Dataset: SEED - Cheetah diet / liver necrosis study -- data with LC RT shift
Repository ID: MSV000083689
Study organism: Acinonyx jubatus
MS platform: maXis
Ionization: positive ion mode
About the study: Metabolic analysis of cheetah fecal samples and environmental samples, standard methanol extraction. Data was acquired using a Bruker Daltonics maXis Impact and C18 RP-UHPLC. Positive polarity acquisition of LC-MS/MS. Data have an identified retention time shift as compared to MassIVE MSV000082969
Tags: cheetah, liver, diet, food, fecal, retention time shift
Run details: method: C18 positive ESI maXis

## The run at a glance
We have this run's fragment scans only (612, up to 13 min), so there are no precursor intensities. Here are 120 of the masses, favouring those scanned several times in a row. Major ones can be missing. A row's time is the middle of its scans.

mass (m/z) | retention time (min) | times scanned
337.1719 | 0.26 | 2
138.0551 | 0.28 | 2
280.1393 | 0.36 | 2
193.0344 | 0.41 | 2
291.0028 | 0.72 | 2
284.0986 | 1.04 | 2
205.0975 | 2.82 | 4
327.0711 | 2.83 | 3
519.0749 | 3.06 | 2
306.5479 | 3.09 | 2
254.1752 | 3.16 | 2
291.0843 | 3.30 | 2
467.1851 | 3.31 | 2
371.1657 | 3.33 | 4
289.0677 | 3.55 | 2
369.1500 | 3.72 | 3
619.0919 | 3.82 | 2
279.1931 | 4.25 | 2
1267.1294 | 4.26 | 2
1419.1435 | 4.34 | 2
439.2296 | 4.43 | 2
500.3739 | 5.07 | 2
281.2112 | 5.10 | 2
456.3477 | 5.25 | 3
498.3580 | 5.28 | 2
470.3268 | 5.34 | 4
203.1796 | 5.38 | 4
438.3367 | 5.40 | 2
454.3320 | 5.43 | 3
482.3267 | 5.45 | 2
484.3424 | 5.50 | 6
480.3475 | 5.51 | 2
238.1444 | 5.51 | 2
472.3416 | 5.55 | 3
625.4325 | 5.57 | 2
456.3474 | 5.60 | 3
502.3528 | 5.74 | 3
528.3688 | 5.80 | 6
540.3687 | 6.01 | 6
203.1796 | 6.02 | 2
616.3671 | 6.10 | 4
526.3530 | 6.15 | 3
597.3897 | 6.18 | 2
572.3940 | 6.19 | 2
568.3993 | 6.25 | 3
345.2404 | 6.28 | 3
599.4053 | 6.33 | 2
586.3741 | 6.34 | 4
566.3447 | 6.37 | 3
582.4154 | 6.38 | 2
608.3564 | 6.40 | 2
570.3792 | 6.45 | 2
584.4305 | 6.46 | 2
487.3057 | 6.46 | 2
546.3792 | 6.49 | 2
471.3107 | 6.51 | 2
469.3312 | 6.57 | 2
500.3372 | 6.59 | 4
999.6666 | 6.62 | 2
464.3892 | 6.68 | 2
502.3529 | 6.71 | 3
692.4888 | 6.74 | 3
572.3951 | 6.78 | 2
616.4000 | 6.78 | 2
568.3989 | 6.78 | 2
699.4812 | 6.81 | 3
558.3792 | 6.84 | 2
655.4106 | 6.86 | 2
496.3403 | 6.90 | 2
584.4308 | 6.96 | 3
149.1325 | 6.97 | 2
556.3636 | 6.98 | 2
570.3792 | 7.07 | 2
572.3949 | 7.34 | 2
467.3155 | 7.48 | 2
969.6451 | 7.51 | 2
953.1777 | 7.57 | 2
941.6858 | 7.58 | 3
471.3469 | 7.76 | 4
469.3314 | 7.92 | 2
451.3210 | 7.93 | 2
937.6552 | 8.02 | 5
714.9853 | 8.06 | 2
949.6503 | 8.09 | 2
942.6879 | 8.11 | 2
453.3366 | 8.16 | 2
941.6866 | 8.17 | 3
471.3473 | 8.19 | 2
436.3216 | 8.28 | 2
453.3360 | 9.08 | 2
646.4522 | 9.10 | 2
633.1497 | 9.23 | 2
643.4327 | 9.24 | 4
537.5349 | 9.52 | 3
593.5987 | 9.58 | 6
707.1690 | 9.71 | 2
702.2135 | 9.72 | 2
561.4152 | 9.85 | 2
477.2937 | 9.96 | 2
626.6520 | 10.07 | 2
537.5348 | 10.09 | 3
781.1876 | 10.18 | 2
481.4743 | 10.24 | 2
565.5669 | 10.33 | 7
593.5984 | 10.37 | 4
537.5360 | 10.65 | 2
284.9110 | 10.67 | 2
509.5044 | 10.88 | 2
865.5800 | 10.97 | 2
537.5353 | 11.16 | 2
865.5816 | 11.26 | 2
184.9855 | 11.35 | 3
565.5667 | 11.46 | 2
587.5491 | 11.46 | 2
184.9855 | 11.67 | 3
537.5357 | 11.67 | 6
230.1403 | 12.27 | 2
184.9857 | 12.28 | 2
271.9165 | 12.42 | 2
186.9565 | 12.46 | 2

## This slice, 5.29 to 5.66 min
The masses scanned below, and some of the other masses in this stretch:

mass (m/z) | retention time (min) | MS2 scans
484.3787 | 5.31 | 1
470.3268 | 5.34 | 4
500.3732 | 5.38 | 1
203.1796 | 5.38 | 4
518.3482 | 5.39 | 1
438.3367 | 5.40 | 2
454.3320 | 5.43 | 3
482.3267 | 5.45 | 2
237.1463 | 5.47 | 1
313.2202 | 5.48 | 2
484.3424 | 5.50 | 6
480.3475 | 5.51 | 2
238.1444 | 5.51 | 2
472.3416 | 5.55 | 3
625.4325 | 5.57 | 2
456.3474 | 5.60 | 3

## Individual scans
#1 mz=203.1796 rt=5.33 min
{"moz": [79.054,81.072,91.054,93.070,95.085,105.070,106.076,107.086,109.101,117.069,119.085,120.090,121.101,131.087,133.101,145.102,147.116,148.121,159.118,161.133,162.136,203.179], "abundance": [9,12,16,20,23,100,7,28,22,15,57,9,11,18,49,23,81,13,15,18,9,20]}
The ion is C15H23+.
Annotated peaks: 79.054 = C6H7+; 91.054 = C7H7+; 93.070 = C7H9+; 95.085 = C7H11+; 105.070 = C8H9+ (loss of C7H14); 107.086 = C8H11+ (loss of C7H12); 109.101 = C8H13+ (loss of C7H10); 119.085 = C9H11+ (loss of C6H12); 121.101 = C9H13+ (loss of C6H10); 133.101 = C10H13+ (loss of C5H10); 145.102 = C11H13+ (loss of C4H10); 147.116 = C11H15+ (loss of C4H8); 161.133 = C12H17+ (loss of C3H6); 203.179 = C15H23+ precursor

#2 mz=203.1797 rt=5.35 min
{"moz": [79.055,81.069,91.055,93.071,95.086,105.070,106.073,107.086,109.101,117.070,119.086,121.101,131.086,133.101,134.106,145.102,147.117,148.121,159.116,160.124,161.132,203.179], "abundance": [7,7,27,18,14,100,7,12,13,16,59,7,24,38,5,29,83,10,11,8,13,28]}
The ion is C15H23+.
Annotated peaks: 79.055 = C6H7+; 81.069 = C6H9+; 91.055 = C7H7+; 93.071 = C7H9+; 95.086 = C7H11+; 105.070 = C8H9+ (loss of C7H14); 107.086 = C8H11+ (loss of C7H12); 109.101 = C8H13+ (loss of C7H10); 117.070 = C9H9+ (loss of C6H14); 119.086 = C9H11+ (loss of C6H12); 121.101 = C9H13+ (loss of C6H10); 131.086 = C10H11+ (loss of C5H12); 133.101 = C10H13+ (loss of C5H10); 145.102 = C11H13+ (loss of C4H10); 147.117 = C11H15+ (loss of C4H8); 161.132 = C12H17+ (loss of C3H6); 203.179 = C15H23+ precursor

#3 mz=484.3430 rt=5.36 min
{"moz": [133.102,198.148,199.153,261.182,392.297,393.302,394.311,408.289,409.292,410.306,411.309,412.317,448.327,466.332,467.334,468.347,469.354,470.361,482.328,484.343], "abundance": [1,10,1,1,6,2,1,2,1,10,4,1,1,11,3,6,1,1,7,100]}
Best ion formula, uncertain: C30H46NO4+. This scan alone may not settle the call.
Annotated peaks: 133.102 = C10H13+; 198.148 = C11H20NO2+; 392.297 = C27H38NO+ (loss of C3H8O3); 394.311 = C27H40NO+ (loss of C3H6O3); 408.289 = C27H38NO2+ (loss of C3H8O2); 410.306 = C27H40NO2+ (loss of C3H6O2); 466.332 = C30H44NO3+ (loss of H2O); 484.343 = C30H46NO4+ precursor

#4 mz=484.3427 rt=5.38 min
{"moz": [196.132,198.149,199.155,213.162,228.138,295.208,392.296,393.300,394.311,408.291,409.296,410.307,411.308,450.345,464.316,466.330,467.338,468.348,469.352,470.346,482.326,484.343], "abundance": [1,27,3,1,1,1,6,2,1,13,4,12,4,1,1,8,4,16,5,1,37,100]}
Best ion formula, uncertain: C30H46NO4+. This scan alone may not settle the call.
Annotated peaks: 198.149 = C11H20NO2+; 392.296 = C27H38NO+ (loss of C3H8O3); 408.291 = C27H38NO2+ (loss of C3H8O2); 410.307 = C27H40NO2+ (loss of C3H6O2); 466.330 = C30H44NO3+ (loss of H2O); 467.338 = C30H45NO3+•; 484.343 = C30H46NO4+ precursor

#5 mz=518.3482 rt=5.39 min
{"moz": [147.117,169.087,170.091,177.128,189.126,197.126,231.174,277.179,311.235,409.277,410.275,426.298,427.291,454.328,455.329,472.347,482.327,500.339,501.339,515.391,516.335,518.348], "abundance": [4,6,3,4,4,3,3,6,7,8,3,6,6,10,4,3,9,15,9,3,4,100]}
Best ion formula, uncertain: C30H48NO6+.

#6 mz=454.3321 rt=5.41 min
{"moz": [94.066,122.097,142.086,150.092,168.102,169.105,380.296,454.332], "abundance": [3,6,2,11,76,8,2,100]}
Best ion formula, uncertain: C29H44NO3+.
Annotated peaks: 94.066 = C6H8N+; 122.097 = C8H12N+; 150.092 = C9H12NO+; 168.102 = C9H14NO2+; 454.332 = C29H44NO3+ precursor

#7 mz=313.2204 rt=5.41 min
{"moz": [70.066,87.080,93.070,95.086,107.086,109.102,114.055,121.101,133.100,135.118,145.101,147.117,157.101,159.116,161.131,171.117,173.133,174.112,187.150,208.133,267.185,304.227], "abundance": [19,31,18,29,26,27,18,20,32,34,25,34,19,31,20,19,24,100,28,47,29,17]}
By mass alone: 135.118 C10H15+, 121.101 C9H13+, 109.102 C8H13+, 107.086 C8H11+, 95.086 C7H11+, 93.070 C7H9+, 70.066 C4H8N+. Possible markers: 70.066 (proline immonium).

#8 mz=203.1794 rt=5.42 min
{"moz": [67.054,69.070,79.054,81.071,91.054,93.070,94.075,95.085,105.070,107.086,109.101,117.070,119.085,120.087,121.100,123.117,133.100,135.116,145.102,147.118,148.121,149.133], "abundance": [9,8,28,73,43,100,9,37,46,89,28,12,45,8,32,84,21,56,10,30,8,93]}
The ion is C15H23+.
Annotated peaks: 67.054 = C5H7+; 69.070 = C5H9+; 79.054 = C6H7+; 81.071 = C6H9+; 91.054 = C7H7+; 93.070 = C7H9+; 95.085 = C7H11+; 105.070 = C8H9+ (loss of C7H14); 107.086 = C8H11+ (loss of C7H12); 109.101 = C8H13+ (loss of C7H10); 117.070 = C9H9+ (loss of C6H14); 119.085 = C9H11+ (loss of C6H12); 121.100 = C9H13+ (loss of C6H10); 123.117 = C9H15+ (loss of C6H8); 135.116 = C10H15+ (loss of C5H8); 145.102 = C11H13+ (loss of C4H10); 147.118 = C11H15+ (loss of C4H8); 149.133 = C11H17+ (loss of C4H6)

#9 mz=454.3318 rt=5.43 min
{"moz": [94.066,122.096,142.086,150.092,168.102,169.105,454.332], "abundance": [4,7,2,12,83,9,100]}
Best ion formula, uncertain: C29H44NO3+.
Annotated peaks: 94.066 = C6H8N+; 122.096 = C8H12N+; 150.092 = C9H12NO+; 168.102 = C9H14NO2+; 454.332 = C29H44NO3+ precursor

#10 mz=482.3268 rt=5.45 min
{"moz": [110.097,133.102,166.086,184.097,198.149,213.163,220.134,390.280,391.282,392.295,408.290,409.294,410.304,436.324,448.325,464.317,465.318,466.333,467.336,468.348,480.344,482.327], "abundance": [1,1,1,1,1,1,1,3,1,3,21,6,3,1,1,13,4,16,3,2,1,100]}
Best ion formula, uncertain: C30H44NO4+.
Annotated peaks: 184.097 = C9H14NO3+; 390.280 = C27H36NO+ (loss of C3H8O3); 392.295 = C27H38NO+ (loss of C3H6O3); 408.290 = C27H38NO2+ (loss of C3H6O2); 410.304 = C27H40NO2+ (loss of C3H4O2); 464.317 = C30H42NO3+ (loss of H2O); 482.327 = C30H44NO4+ precursor

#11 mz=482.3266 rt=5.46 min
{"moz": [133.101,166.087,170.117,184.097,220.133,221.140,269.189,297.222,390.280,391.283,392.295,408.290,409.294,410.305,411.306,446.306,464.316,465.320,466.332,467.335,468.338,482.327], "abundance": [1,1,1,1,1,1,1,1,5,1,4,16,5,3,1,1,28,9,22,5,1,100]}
Best ion formula, uncertain: C30H44NO4+.
Annotated peaks: 390.280 = C27H36NO+ (loss of C3H8O3); 392.295 = C27H38NO+ (loss of C3H6O3); 408.290 = C27H38NO2+ (loss of C3H6O2); 410.305 = C27H40NO2+ (loss of C3H4O2); 464.316 = C30H42NO3+ (loss of H2O); 482.327 = C30H44NO4+ precursor

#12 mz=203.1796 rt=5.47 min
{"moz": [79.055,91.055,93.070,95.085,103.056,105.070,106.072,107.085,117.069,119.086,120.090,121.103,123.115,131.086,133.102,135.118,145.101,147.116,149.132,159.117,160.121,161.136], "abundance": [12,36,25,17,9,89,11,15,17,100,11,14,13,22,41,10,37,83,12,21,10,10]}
The ion is C15H23+.
Annotated peaks: 79.055 = C6H7+; 91.055 = C7H7+; 93.070 = C7H9+; 95.085 = C7H11+; 105.070 = C8H9+ (loss of C7H14); 107.085 = C8H11+ (loss of C7H12); 117.069 = C9H9+ (loss of C6H14); 119.086 = C9H11+ (loss of C6H12); 131.086 = C10H11+ (loss of C5H12); 133.102 = C10H13+ (loss of C5H10); 145.101 = C11H13+ (loss of C4H10); 149.132 = C11H17+ (loss of C4H6); 159.117 = C12H15+ (loss of C3H8)

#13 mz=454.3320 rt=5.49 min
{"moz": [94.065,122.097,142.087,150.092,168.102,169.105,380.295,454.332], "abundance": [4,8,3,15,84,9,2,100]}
Best ion formula, uncertain: C29H44NO3+.
Annotated peaks: 94.065 = C6H8N+; 122.097 = C8H12N+; 150.092 = C9H12NO+; 168.102 = C9H14NO2+; 454.332 = C29H44NO3+ precursor

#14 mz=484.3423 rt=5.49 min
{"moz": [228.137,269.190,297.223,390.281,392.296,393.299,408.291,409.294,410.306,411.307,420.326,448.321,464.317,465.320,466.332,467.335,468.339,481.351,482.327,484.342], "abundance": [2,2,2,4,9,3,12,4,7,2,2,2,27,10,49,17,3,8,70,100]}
The ion is C30H46NO4+.

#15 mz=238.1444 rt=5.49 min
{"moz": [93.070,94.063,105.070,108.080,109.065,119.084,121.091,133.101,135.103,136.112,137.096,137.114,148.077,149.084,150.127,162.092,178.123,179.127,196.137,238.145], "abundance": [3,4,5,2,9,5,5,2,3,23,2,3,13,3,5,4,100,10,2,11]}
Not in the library, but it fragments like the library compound (CC(=O)N1CCc2ccccc2C1CC(=O)O) offset by +4.0313 = +H4. So [M+H]+ of C13H19NO3. Treat the relationship as a lead only.
Annotated peaks: 105.070 = C8H9+; 133.101 = C10H13+; 136.112 = C9H14N+; 178.123 = C11H16NO+ (loss of C2H4O2); 238.145 = C13H20NO3+ precursor

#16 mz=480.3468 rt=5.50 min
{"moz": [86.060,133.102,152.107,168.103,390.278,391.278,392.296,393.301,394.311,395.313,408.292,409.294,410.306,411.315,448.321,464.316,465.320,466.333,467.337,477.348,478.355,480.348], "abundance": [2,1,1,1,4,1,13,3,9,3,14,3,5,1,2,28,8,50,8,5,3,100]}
Formula candidates: C31H46NO3+, score 0.76. Top candidate: [M+H]+ of C31H45NO3. Under C31H46NO3+: assigned product ions: 466.333 C30H44NO3+, 464.316 C30H42NO3+, 410.306 C27H40NO2+, 408.292 C27H38NO2+, 394.311 C27H40NO+, 392.296 C27H38NO+, 390.278 C27H36NO+, 86.060 C4H8NO+.

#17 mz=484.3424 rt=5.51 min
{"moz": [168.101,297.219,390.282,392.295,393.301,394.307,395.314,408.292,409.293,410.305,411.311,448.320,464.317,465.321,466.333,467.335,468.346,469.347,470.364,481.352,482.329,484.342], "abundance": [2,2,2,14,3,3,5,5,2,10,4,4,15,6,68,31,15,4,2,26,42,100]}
Ion C30H46NO4+, likely [M+H]+ of C30H45NO4; structure open.

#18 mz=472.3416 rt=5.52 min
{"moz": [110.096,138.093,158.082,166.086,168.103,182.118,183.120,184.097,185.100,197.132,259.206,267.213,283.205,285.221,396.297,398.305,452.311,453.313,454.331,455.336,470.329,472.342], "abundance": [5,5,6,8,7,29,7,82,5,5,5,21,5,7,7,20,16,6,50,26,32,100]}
The ion is C29H46NO4+. Class: Steroids and steroid derivatives.
Annotated peaks: 110.096 = C7H12N+; 158.082 = C7H12NO3+; 166.086 = C9H12NO2+; 182.118 = C10H16NO2+; 184.097 = C9H14NO3+; 197.132 = C15H17+; 259.206 = C18H27O+; 283.205 = C20H27O+; 285.221 = C20H29O+; 398.305 = C26H40NO2+ (loss of C3H6O2); 454.331 = C29H44NO3+ (loss of H2O); 472.342 = C29H46NO4+ precursor

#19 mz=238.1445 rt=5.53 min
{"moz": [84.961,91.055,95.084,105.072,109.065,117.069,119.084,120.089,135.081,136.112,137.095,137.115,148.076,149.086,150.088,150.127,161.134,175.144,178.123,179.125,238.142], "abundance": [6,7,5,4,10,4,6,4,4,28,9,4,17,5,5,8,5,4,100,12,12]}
Ion C13H20NO3+, likely [M+H]+ of C13H19NO3; structure open. This scan alone may not settle the call.
Annotated peaks: 91.055 = C7H7+; 109.065 = C7H9O+; 117.069 = C9H9+; 136.112 = C9H14N+; 148.076 = C9H10NO+ (loss of C4H10O2); 161.134 = C12H17+ (loss of CH3NO3); 178.123 = C11H16NO+ (loss of C2H4O2); 238.142 = C13H20NO3+ precursor

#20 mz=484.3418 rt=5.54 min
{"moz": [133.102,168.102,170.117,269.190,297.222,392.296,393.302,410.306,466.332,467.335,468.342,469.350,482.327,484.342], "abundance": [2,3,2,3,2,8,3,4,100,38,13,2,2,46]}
Ion C30H46NO4+, likely [M+H]+ of C30H45NO4; structure open.
Annotated peaks: 392.296 = C27H38NO+ (loss of C3H8O3); 410.306 = C27H40NO2+ (loss of C3H6O2); 466.332 = C30H44NO3+ (loss of H2O); 484.342 = C30H46NO4+ precursor

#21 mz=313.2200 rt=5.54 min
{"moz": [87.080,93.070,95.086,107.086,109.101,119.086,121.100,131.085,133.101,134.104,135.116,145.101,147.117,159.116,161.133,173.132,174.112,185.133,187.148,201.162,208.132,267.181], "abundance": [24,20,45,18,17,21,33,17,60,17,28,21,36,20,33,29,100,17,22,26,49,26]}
By mass alone: 109.101 C8H13+, 107.086 C8H11+, 95.086 C7H11+, 93.070 C7H9+.

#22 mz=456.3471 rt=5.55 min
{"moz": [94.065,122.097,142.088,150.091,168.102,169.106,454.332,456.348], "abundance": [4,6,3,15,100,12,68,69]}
Best ion formula, uncertain: C29H46NO3+.
Annotated peaks: 122.097 = C8H12N+; 150.091 = C9H12NO+; 168.102 = C9H14NO2+; 456.348 = C29H46NO3+ precursor

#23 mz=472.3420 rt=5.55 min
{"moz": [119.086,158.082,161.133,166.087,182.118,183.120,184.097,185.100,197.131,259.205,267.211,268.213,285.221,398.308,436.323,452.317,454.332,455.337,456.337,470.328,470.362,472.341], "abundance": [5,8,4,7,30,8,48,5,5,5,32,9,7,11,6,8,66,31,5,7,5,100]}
The ion is C29H46NO4+. Class: Steroids and steroid derivatives.
Annotated peaks: 119.086 = C9H11+; 158.082 = C7H12NO3+; 161.133 = C12H17+; 166.087 = C9H12NO2+; 182.118 = C10H16NO2+; 184.097 = C9H14NO3+; 259.205 = C18H27O+; 267.211 = C20H27+; 285.221 = C20H29O+; 398.308 = C26H40NO2+ (loss of C3H6O2); 436.323 = C29H42NO2+ (loss of 2 H2O); 454.332 = C29H44NO3+ (loss of H2O); 472.341 = C29H46NO4+ precursor

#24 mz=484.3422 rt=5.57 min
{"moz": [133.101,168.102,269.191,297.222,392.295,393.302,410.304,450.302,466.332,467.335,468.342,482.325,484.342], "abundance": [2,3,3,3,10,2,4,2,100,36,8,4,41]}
Ion C30H46NO4+, likely [M+H]+ of C30H45NO4; structure open.
Annotated peaks: 392.295 = C27H38NO+ (loss of C3H8O3); 466.332 = C30H44NO3+ (loss of H2O); 484.342 = C30H46NO4+ precursor

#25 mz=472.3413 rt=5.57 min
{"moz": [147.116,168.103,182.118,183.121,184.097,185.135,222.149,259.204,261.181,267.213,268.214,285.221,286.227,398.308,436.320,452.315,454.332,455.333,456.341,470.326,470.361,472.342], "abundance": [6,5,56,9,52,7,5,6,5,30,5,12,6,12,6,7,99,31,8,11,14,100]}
The ion is C29H46NO4+. Class: Steroids and steroid derivatives.
Annotated peaks: 168.103 = C9H14NO2+; 182.118 = C10H16NO2+; 184.097 = C9H14NO3+; 222.149 = C13H20NO2+; 285.221 = C20H29O+; 436.320 = C29H42NO2+ (loss of 2 H2O); 454.332 = C29H44NO3+ (loss of H2O); 472.342 = C29H46NO4+ precursor

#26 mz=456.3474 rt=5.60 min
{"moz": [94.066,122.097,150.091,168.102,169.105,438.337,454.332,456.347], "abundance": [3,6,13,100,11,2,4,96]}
Best ion formula, uncertain: C29H46NO3+.
Annotated peaks: 122.097 = C8H12N+; 150.091 = C9H12NO+; 168.102 = C9H14NO2+; 456.347 = C29H46NO3+ precursor

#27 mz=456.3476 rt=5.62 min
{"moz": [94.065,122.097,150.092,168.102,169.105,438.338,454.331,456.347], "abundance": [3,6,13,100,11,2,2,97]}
Best ion formula, uncertain: C29H46NO3+.
Annotated peaks: 122.097 = C8H12N+; 150.092 = C9H12NO+; 168.102 = C9H14NO2+; 456.347 = C29H46NO3+ precursor

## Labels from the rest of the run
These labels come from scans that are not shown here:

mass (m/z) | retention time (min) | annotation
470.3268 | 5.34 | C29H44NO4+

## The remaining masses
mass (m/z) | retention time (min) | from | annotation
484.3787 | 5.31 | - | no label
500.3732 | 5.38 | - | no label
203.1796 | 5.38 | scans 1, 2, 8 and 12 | C15H23+
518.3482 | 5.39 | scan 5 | tentatively C30H48NO6+
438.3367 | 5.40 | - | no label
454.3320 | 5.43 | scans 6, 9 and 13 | tentatively C29H44NO3+
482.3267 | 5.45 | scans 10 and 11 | tentatively C30H44NO4+
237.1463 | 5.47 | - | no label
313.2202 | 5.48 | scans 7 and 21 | no label
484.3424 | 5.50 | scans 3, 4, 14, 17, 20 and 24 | probably C30H45NO4 [M+H]+
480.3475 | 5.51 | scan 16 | no label
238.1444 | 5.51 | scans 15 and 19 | probably C13H19NO3 [M+H]+
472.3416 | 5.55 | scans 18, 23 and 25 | C29H46NO4+
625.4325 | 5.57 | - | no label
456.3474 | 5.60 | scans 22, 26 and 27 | tentatively C29H46NO3+